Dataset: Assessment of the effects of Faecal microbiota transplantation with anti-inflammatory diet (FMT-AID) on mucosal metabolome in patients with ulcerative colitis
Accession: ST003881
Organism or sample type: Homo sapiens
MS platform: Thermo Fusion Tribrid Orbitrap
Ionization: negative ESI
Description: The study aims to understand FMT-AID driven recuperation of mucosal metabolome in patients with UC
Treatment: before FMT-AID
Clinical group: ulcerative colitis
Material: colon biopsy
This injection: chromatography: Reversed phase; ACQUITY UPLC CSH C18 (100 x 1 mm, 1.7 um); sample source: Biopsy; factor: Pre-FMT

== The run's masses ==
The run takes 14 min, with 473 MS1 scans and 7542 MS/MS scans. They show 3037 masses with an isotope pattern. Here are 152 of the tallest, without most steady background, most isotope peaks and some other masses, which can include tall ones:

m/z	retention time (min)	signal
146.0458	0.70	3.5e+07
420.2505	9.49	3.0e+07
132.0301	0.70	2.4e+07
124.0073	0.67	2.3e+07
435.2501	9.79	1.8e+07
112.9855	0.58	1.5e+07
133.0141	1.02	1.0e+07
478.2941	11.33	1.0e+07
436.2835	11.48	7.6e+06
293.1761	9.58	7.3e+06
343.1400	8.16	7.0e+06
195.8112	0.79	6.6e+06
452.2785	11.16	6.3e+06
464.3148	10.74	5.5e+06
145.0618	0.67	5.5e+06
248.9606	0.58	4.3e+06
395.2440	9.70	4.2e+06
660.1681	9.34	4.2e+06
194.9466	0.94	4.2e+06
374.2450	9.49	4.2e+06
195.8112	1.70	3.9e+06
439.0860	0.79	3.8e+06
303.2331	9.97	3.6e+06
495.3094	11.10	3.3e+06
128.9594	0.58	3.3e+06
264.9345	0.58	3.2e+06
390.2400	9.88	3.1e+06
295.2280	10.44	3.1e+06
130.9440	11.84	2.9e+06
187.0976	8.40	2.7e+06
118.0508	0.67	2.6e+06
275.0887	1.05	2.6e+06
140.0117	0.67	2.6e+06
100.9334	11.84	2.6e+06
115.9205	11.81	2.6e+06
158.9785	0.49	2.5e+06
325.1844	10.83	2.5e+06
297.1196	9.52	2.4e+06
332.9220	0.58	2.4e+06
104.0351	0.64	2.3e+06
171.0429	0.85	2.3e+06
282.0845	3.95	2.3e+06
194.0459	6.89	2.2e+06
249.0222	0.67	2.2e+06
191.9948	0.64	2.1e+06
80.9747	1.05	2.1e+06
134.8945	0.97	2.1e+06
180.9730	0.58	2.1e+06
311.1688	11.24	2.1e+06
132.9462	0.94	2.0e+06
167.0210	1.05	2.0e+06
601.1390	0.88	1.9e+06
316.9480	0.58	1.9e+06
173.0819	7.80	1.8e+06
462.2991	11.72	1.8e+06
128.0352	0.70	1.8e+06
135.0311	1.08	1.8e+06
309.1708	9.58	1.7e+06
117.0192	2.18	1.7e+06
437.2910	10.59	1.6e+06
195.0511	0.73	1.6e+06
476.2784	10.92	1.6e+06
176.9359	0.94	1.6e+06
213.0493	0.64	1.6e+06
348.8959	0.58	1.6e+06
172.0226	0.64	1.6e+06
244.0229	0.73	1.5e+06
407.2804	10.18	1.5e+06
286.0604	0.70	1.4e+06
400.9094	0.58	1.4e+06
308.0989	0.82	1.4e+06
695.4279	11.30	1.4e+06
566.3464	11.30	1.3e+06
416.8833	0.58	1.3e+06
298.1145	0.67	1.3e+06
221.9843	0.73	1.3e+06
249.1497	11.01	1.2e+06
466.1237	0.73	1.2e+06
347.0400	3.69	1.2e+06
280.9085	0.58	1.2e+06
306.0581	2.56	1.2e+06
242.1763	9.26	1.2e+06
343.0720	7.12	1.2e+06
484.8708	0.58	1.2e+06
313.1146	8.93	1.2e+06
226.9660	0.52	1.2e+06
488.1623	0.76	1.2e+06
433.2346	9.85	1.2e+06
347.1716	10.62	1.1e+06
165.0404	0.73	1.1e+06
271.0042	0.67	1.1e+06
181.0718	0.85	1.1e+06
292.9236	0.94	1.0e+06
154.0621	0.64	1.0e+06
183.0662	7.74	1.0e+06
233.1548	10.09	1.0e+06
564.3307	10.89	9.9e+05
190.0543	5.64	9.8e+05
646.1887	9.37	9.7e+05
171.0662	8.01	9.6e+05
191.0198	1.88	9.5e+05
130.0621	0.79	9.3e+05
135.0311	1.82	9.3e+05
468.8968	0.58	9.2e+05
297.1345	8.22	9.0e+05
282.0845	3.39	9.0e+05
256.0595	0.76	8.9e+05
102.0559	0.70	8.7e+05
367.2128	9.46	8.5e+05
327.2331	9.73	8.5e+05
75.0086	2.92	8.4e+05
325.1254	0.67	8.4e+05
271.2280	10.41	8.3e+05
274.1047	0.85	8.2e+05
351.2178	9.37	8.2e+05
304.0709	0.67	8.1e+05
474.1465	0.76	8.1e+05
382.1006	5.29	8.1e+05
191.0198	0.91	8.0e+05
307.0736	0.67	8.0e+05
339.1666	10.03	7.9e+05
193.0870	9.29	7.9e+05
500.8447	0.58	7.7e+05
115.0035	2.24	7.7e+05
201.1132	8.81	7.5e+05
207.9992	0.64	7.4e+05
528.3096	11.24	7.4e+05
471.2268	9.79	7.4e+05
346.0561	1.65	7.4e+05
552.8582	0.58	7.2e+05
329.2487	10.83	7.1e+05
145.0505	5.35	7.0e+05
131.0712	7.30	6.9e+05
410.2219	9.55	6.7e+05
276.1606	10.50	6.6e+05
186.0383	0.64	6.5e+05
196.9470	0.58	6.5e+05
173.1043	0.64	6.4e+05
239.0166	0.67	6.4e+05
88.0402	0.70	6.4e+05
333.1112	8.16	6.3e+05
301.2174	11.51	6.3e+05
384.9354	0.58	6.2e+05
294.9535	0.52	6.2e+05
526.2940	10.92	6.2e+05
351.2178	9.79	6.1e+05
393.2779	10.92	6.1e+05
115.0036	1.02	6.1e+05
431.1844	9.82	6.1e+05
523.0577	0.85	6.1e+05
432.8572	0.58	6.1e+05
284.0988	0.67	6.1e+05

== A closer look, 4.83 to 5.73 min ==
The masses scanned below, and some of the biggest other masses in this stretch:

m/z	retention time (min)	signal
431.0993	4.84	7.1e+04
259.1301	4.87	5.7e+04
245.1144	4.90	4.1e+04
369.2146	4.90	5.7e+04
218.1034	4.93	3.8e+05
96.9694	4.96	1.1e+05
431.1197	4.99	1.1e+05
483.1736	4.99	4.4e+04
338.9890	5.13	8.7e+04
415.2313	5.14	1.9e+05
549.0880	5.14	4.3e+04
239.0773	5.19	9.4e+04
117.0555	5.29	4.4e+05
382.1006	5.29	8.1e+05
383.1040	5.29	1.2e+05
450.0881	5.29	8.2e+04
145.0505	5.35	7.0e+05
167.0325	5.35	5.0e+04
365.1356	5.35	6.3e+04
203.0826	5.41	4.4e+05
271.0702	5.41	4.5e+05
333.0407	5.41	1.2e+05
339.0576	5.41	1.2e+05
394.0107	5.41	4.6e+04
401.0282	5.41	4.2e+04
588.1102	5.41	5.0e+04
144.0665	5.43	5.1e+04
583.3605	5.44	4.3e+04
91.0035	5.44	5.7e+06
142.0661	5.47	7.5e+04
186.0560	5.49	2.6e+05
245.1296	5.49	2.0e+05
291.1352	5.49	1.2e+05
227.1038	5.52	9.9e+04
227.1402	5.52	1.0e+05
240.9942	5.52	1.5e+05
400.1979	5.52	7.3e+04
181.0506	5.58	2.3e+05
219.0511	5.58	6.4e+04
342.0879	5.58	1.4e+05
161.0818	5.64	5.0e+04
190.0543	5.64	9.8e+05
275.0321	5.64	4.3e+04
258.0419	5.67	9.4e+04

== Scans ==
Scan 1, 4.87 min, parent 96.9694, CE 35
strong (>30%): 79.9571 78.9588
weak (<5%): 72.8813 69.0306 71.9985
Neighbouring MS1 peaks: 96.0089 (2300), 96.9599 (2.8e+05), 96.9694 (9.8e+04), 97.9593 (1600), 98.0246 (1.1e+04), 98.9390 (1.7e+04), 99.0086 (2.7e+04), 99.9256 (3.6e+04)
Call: Reads as inorganic or metal-containing ion. (p = 0.65) The spectrum may be mixed.

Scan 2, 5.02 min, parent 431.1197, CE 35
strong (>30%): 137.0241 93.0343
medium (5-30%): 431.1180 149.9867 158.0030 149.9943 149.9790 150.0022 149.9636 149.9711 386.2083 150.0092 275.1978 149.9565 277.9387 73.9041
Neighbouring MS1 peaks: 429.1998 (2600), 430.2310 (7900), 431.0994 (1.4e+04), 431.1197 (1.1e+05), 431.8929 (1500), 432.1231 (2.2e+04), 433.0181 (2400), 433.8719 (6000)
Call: Best ion formula, uncertain: C18H23O12-. (p = 0.65).
Peak formulas, by exact mass: 93.0343 C6H5O-; 137.0241 C7H5O3-; 431.1180 C18H23O12- precursor
Chance of each structure for C18H24O12 [M-H]-: O=C(O)c1ccc(OC2OC(COC3OCC(O)(CO)C3O)C(O)C(O)C2O)cc1: 13%; Apiosylglucosyl 4-hydroxybenzoate, O=C(OC1OC(COC2OCC(O)(CO)C2O)C(O)C(O)C1O)c1ccc(O)cc1: 6%; something else: 81%

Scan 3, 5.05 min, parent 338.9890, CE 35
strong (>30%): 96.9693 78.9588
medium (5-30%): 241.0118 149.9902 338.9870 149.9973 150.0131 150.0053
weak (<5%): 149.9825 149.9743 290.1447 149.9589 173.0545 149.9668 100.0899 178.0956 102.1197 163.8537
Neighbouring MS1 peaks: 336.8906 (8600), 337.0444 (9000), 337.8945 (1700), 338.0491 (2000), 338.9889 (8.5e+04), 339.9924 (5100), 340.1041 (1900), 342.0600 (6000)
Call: Tentatively Fosfructose, O=P(O)(O)OCC1OC(O)(COP(=O)(O)O)C(O)C1O or a related isomer (C6H14O12P2, [M-H]-). A better scan would help confirm this. (p = 0.51).
Peak formulas, by exact mass: 78.9588 O3P-; 96.9693 H2O4P-; 241.0118 C6H10O8P- loss of H3PO4; 338.9870 C6H13O12P2- precursor

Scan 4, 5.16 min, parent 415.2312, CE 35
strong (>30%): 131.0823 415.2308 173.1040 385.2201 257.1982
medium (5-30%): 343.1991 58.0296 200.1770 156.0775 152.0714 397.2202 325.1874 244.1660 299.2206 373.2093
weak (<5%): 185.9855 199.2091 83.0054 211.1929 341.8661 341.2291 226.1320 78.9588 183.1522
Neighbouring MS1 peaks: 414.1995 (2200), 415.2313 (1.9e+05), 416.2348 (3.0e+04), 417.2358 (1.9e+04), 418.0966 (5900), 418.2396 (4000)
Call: C17H31N6O6-; most likely C17H32N6O6 as [M-H]-. No structure assigned. (p = 0.99). Class: Polypeptides.
Peak formulas, by exact mass: 58.0296 C2H4NO-; 131.0823 C5H11N2O2-; 152.0714 C8H10NO2-; 156.0775 C6H10N3O2-; 173.1040 C6H13N4O2-; 200.1770 C10H22N3O-; 211.1929 C11H23N4-; 244.1660 C11H22N3O3-; 257.1982 C12H25N4O2-; 325.1874 C15H25N4O4- loss of C2H6N2O2; 373.2093 C16H29N4O6- loss of CH2N2; 385.2201 C16H29N6O5- loss of CH2O; 397.2202 C17H29N6O5- loss of H2O; 415.2308 C17H31N6O6- precursor

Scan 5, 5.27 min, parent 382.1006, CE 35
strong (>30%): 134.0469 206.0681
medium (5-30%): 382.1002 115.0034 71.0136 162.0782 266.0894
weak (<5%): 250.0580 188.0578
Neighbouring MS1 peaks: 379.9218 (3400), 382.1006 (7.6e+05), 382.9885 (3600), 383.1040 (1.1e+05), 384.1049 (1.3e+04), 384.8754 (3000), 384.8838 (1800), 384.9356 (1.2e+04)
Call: Level 2: S-N6-succinyladenosine | C14H17N5O8 | [M-H]- | O=C(O)CC(Nc1ncnc2c1ncn2C1OC(CO)C(O)C1O)C(=O)O. Class: Nucleosides, nucleotides, and analogues > Purine nucleosides.
Peak formulas, by exact mass: 71.0136 C3H3O2-; 115.0034 C4H3O4-; 134.0469 C5H4N5- deprotonated adenine; 162.0782 C7H8N5-; 188.0578 C8H6N5O-; 206.0681 C8H8N5O2-; 250.0580 C9H8N5O4-; 266.0894 C10H12N5O4-; 382.1002 C14H16N5O8- precursor

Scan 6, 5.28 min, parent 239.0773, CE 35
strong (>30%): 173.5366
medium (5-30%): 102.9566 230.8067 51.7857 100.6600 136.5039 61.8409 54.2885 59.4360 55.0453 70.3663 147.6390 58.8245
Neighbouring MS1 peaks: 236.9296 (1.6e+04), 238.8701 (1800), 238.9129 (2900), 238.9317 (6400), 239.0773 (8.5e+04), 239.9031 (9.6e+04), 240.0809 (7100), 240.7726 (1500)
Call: Best ion formula, uncertain: C8H15O8-. Some main peaks are unassigned, so the spectrum may be mixed.

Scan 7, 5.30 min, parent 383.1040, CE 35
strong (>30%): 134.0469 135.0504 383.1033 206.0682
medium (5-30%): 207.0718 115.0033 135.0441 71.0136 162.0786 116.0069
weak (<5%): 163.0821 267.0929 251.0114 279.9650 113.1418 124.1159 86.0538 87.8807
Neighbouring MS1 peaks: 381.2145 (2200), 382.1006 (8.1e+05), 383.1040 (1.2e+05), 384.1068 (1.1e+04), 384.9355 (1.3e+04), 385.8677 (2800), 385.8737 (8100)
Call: C14H16N5O8-; most likely C14H17N5O8 as [M-H]-. No structure assigned. The selected precursor is its M+1 isotope peak. (p = 0.89)

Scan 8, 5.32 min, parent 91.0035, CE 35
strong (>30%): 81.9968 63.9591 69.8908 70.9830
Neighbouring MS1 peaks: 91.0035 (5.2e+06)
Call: Reads as inorganic or metal-containing ion. (p = 0.65)

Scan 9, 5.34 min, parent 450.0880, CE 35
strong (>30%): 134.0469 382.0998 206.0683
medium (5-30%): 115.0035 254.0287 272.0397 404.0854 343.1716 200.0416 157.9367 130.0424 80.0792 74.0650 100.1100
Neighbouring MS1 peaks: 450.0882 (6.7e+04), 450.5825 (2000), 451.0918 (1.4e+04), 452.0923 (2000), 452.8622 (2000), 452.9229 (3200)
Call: Elutes with scan 5, and the two masses fit one molecule, C14H17N5O8, as [M-H]- there and [M-H+HCOONa]- here. So this ion is probably C15H17N5NaO10-.
Peak formulas, by exact mass: 115.0035 C4H3O4-; 134.0469 C5H4N5-; 206.0683 C8H8N5O2-; 254.0287 C9H5N5NaO3-; 382.0998 C14H16N5O8- loss of CHNaO2

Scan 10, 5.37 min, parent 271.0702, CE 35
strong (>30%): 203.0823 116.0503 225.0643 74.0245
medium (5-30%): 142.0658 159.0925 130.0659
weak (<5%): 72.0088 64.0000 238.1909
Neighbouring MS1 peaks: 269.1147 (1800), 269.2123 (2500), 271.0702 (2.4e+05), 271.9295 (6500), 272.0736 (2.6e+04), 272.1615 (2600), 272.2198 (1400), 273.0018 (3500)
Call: Ion formula C12H12N2NaO4-; adduct and structure open. (p = 0.95). Class: Indoles and derivatives. This ion alone may not settle the call.
Peak formulas, by exact mass: 74.0245 C2H4NO2-; 116.0503 C8H6N-; 130.0659 C9H8N-; 142.0658 C10H8N-; 159.0925 C10H11N2-; 203.0823 C11H11N2O2- loss of CHNaO2; 225.0643 C11H10N2NaO2- loss of CH2O2

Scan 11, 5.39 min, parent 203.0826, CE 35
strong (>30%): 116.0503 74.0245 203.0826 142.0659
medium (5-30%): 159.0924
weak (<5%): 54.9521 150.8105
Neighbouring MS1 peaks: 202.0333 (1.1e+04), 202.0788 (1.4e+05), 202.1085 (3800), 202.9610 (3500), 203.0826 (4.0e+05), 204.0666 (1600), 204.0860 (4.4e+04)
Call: Comes out with scan 10, which has this ion among its fragments, so it may be a piece formed before the scan. From this scan alone: Ion formula C11H11N2O2-; adduct and structure open. (p = 1.00).
Peak formulas, by exact mass: 74.0245 C2H4NO2-; 116.0503 C8H6N- loss of C3H5NO2; 142.0659 C10H8N- loss of CH3NO2; 159.0924 C10H11N2- loss of CO2; 203.0826 C11H11N2O2- precursor

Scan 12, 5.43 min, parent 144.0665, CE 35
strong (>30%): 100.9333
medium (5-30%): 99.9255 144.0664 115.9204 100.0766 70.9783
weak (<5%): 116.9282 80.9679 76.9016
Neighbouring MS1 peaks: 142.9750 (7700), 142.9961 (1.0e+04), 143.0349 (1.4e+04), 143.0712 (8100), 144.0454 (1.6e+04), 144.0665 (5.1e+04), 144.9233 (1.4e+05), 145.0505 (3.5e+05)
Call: Best ion formula, uncertain: C6H10NO3-. Some main peaks are unassigned, so the spectrum may be mixed.

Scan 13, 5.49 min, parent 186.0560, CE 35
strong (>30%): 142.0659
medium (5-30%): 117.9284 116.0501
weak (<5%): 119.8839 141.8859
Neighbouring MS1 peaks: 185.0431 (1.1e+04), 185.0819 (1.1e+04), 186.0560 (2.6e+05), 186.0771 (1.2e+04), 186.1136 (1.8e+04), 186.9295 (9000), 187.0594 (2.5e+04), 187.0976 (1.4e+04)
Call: C11H8NO2-; most likely C11H9NO2 as [M-H]-. No structure assigned. (p = 0.99).
Peak formulas, by exact mass: 116.0501 C8H6N- loss of C3H2O2; 142.0659 C10H8N- loss of CO2
Chance of each structure for C11H9NO2 [M-H]-: Indoleacrylic acid, O=C(O)C=Cc1c[nH]c2ccccc12: 36%; something else: 64%

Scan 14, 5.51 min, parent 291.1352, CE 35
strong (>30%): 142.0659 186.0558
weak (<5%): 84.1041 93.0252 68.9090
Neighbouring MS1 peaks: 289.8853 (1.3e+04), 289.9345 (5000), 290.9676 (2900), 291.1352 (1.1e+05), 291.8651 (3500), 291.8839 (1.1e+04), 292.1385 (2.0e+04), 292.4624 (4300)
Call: Best ion formula, uncertain: C15H19N2O4-. (p = 0.81).
Peak formulas, by exact mass: 142.0659 C10H8N-; 186.0558 C11H8NO2-

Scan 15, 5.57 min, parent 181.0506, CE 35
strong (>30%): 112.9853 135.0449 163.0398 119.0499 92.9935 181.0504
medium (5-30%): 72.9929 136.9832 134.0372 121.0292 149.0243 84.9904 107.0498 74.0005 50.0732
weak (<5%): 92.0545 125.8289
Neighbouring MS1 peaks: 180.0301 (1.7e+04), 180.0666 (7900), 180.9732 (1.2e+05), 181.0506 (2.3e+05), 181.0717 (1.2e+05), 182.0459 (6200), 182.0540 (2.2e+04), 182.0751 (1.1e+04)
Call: [M-H]- of Hydroxyphenyllactic acid (C9H10O4); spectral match. O=C(O)C(O)Cc1ccc(O)cc1 The isomer 4-Hydroxyphenyllactic acid (CC(O)(C(=O)O)c1ccc(O)cc1) fits about as well. Class: Phenylpropanoic acids.
Peak formulas, by exact mass: 72.9929 C2HO3-; 107.0498 C7H7O- loss of C2H2O3; 119.0499 C8H7O- loss of CH2O3; 121.0292 C7H5O2- loss of C2H4O2; 134.0372 C8H6O2-•; 135.0449 C8H7O2- loss of CH2O2; 163.0398 C9H7O3- loss of H2O; 181.0504 C9H9O4- precursor

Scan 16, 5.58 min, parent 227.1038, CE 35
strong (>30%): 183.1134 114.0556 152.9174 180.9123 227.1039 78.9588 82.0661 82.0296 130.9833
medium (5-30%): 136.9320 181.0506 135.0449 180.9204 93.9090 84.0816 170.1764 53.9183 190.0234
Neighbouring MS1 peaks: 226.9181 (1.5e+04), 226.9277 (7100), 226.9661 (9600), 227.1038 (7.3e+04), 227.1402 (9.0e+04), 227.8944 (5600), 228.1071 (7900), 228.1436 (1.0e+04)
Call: C10H15N2O4-; most likely C10H16N2O4 as [M-H]-. No structure assigned. (p = 0.96). Class: Carboxylic acids and derivatives.
Peak formulas, by exact mass: 82.0296 C4H4NO-; 82.0661 C5H8N-; 84.0816 C5H10N-; 114.0556 C5H8NO2-; 135.0449 C8H7O2- loss of C2H8N2O2; 181.0506 C9H9O4- loss of CH6N2; 183.1134 C9H15N2O2- loss of CO2; 227.1039 C10H15N2O4- precursor
Chance of each structure for C10H16N2O4 [M-H]-: Hydroxyprolyl-Proline, O=C(O)C1CCCN1C(=O)C1CC(O)CN1: 12%; something else: 88%

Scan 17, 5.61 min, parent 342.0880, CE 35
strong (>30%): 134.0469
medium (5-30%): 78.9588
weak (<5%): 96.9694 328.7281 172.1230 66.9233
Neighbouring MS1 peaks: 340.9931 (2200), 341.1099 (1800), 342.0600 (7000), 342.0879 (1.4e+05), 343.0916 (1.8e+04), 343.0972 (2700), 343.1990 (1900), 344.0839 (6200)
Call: Unassigned.

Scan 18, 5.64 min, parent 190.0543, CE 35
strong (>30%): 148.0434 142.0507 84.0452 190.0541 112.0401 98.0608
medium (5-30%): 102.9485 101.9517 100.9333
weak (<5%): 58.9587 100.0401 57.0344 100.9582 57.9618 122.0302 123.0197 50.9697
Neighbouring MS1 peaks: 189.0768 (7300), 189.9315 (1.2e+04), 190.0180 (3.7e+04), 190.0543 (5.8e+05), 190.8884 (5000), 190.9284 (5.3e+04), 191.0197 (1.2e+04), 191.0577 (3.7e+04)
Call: [M-H]-, C7H13NO3S, CSCCC(N=C(C)O)C(=O)O, N-acetyl-dl-methionine [level 2].
Peak formulas, by exact mass: 57.0344 C3H5O-; 84.0452 C4H6NO-; 98.0608 C5H8NO- loss of C2H4O2S; 100.0401 C4H6NO2- loss of C3H6OS; 112.0401 C5H6NO2- loss of C2H6OS; 142.0507 C6H8NO3- loss of CH4S; 148.0434 C5H10NO2S- loss of C2H2O; 190.0541 C7H12NO3S- precursor

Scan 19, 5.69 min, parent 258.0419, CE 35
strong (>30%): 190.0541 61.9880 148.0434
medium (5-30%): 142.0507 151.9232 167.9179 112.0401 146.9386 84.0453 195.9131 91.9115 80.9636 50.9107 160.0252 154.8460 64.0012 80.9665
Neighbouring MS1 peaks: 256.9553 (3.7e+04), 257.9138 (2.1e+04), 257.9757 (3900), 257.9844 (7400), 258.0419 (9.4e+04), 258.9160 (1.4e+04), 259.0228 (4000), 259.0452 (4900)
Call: Elutes with scan 18, and the two masses fit one molecule, C7H13NO3S, as [M-H]- there and [M-H+HCOONa]- here. So this ion is probably C8H13NNaO5S-.
Peak formulas, by exact mass: 84.0453 C4H6NO-; 112.0401 C5H6NO2-; 142.0507 C6H8NO3-; 148.0434 C5H10NO2S-; 160.0252 C5H6NO5- loss of C3H7NaS; 190.0541 C7H12NO3S- loss of CHNaO2

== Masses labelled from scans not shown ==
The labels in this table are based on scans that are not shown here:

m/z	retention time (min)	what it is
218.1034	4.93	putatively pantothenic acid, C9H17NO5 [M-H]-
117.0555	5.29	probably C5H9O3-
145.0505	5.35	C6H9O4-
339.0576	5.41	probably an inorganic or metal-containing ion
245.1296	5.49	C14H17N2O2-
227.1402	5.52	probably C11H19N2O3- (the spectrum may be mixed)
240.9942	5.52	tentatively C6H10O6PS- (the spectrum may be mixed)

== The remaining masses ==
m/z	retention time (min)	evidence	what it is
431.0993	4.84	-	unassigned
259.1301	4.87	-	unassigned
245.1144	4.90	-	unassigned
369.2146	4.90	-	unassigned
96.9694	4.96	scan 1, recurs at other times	probably an inorganic or metal-containing ion (perhaps background, or a peak's tail)
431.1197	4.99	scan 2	tentatively C18H23O12-
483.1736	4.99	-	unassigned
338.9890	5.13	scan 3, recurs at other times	tentatively Fosfructose or an isomer, C6H14O12P2 [M-H]- (perhaps background, or a peak's tail)
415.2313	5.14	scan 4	probably C17H32N6O6 [M-H]-
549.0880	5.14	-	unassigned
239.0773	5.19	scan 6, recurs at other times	tentatively C8H15O8- (the spectrum may be mixed) (perhaps background, or a peak's tail)
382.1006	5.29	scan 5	putatively S-N6-succinyladenosine, C14H17N5O8 [M-H]-
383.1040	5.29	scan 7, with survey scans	probably an isotope peak of 382.1006
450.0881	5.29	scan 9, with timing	probably [M-H+HCOONa]- of the molecule that gives 382.1006 (putatively S-N6-succinyladenosine)
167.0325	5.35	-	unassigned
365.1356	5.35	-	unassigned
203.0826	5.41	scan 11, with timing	C11H11N2O2-, probably an in-source fragment of the molecule that gives 271.0702 (C12H12N2NaO4-)
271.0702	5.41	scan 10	probably C12H12N2NaO4-
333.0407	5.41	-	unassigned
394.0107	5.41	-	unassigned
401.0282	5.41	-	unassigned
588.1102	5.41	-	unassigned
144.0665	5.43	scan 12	tentatively C6H10NO3- (the spectrum may be mixed)
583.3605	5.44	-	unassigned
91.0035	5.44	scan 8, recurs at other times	probably an inorganic or metal-containing ion (perhaps background, or a peak's tail)
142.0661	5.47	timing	probably an in-source fragment of the molecule that gives 186.0560 (C11H9NO2)
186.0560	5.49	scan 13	probably C11H9NO2 [M-H]-
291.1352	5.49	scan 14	tentatively C15H19N2O4-
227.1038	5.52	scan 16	probably C10H16N2O4 [M-H]-
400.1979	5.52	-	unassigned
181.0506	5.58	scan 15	putatively Hydroxyphenyllactic acid or an isomer, C9H10O4 [M-H]-
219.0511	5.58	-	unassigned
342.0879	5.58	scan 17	unassigned
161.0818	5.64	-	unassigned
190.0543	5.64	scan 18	putatively N-acetyl-dl-methionine, C7H13NO3S [M-H]-
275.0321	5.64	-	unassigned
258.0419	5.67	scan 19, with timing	probably [M-H+HCOONa]- of the molecule that gives 190.0543 (putatively N-acetyl-dl-methionine)

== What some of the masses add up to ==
- At 5.29 min, 2 masses probably come from one molecule, putatively S-N6-succinyladenosine (C14H17N5O8): 382.1006 [M-H]- and 450.0881 [M-H+HCOONa]-.
- At 5.49 min, 2 masses probably come from one molecule, C11H9NO2: 186.0560 [M-H]- and 142.0661 fragment.
- At 5.64 min, 2 masses probably come from one molecule, putatively N-acetyl-dl-methionine (C7H13NO3S): 190.0543 [M-H]- and 258.0419 [M-H+HCOONa]-.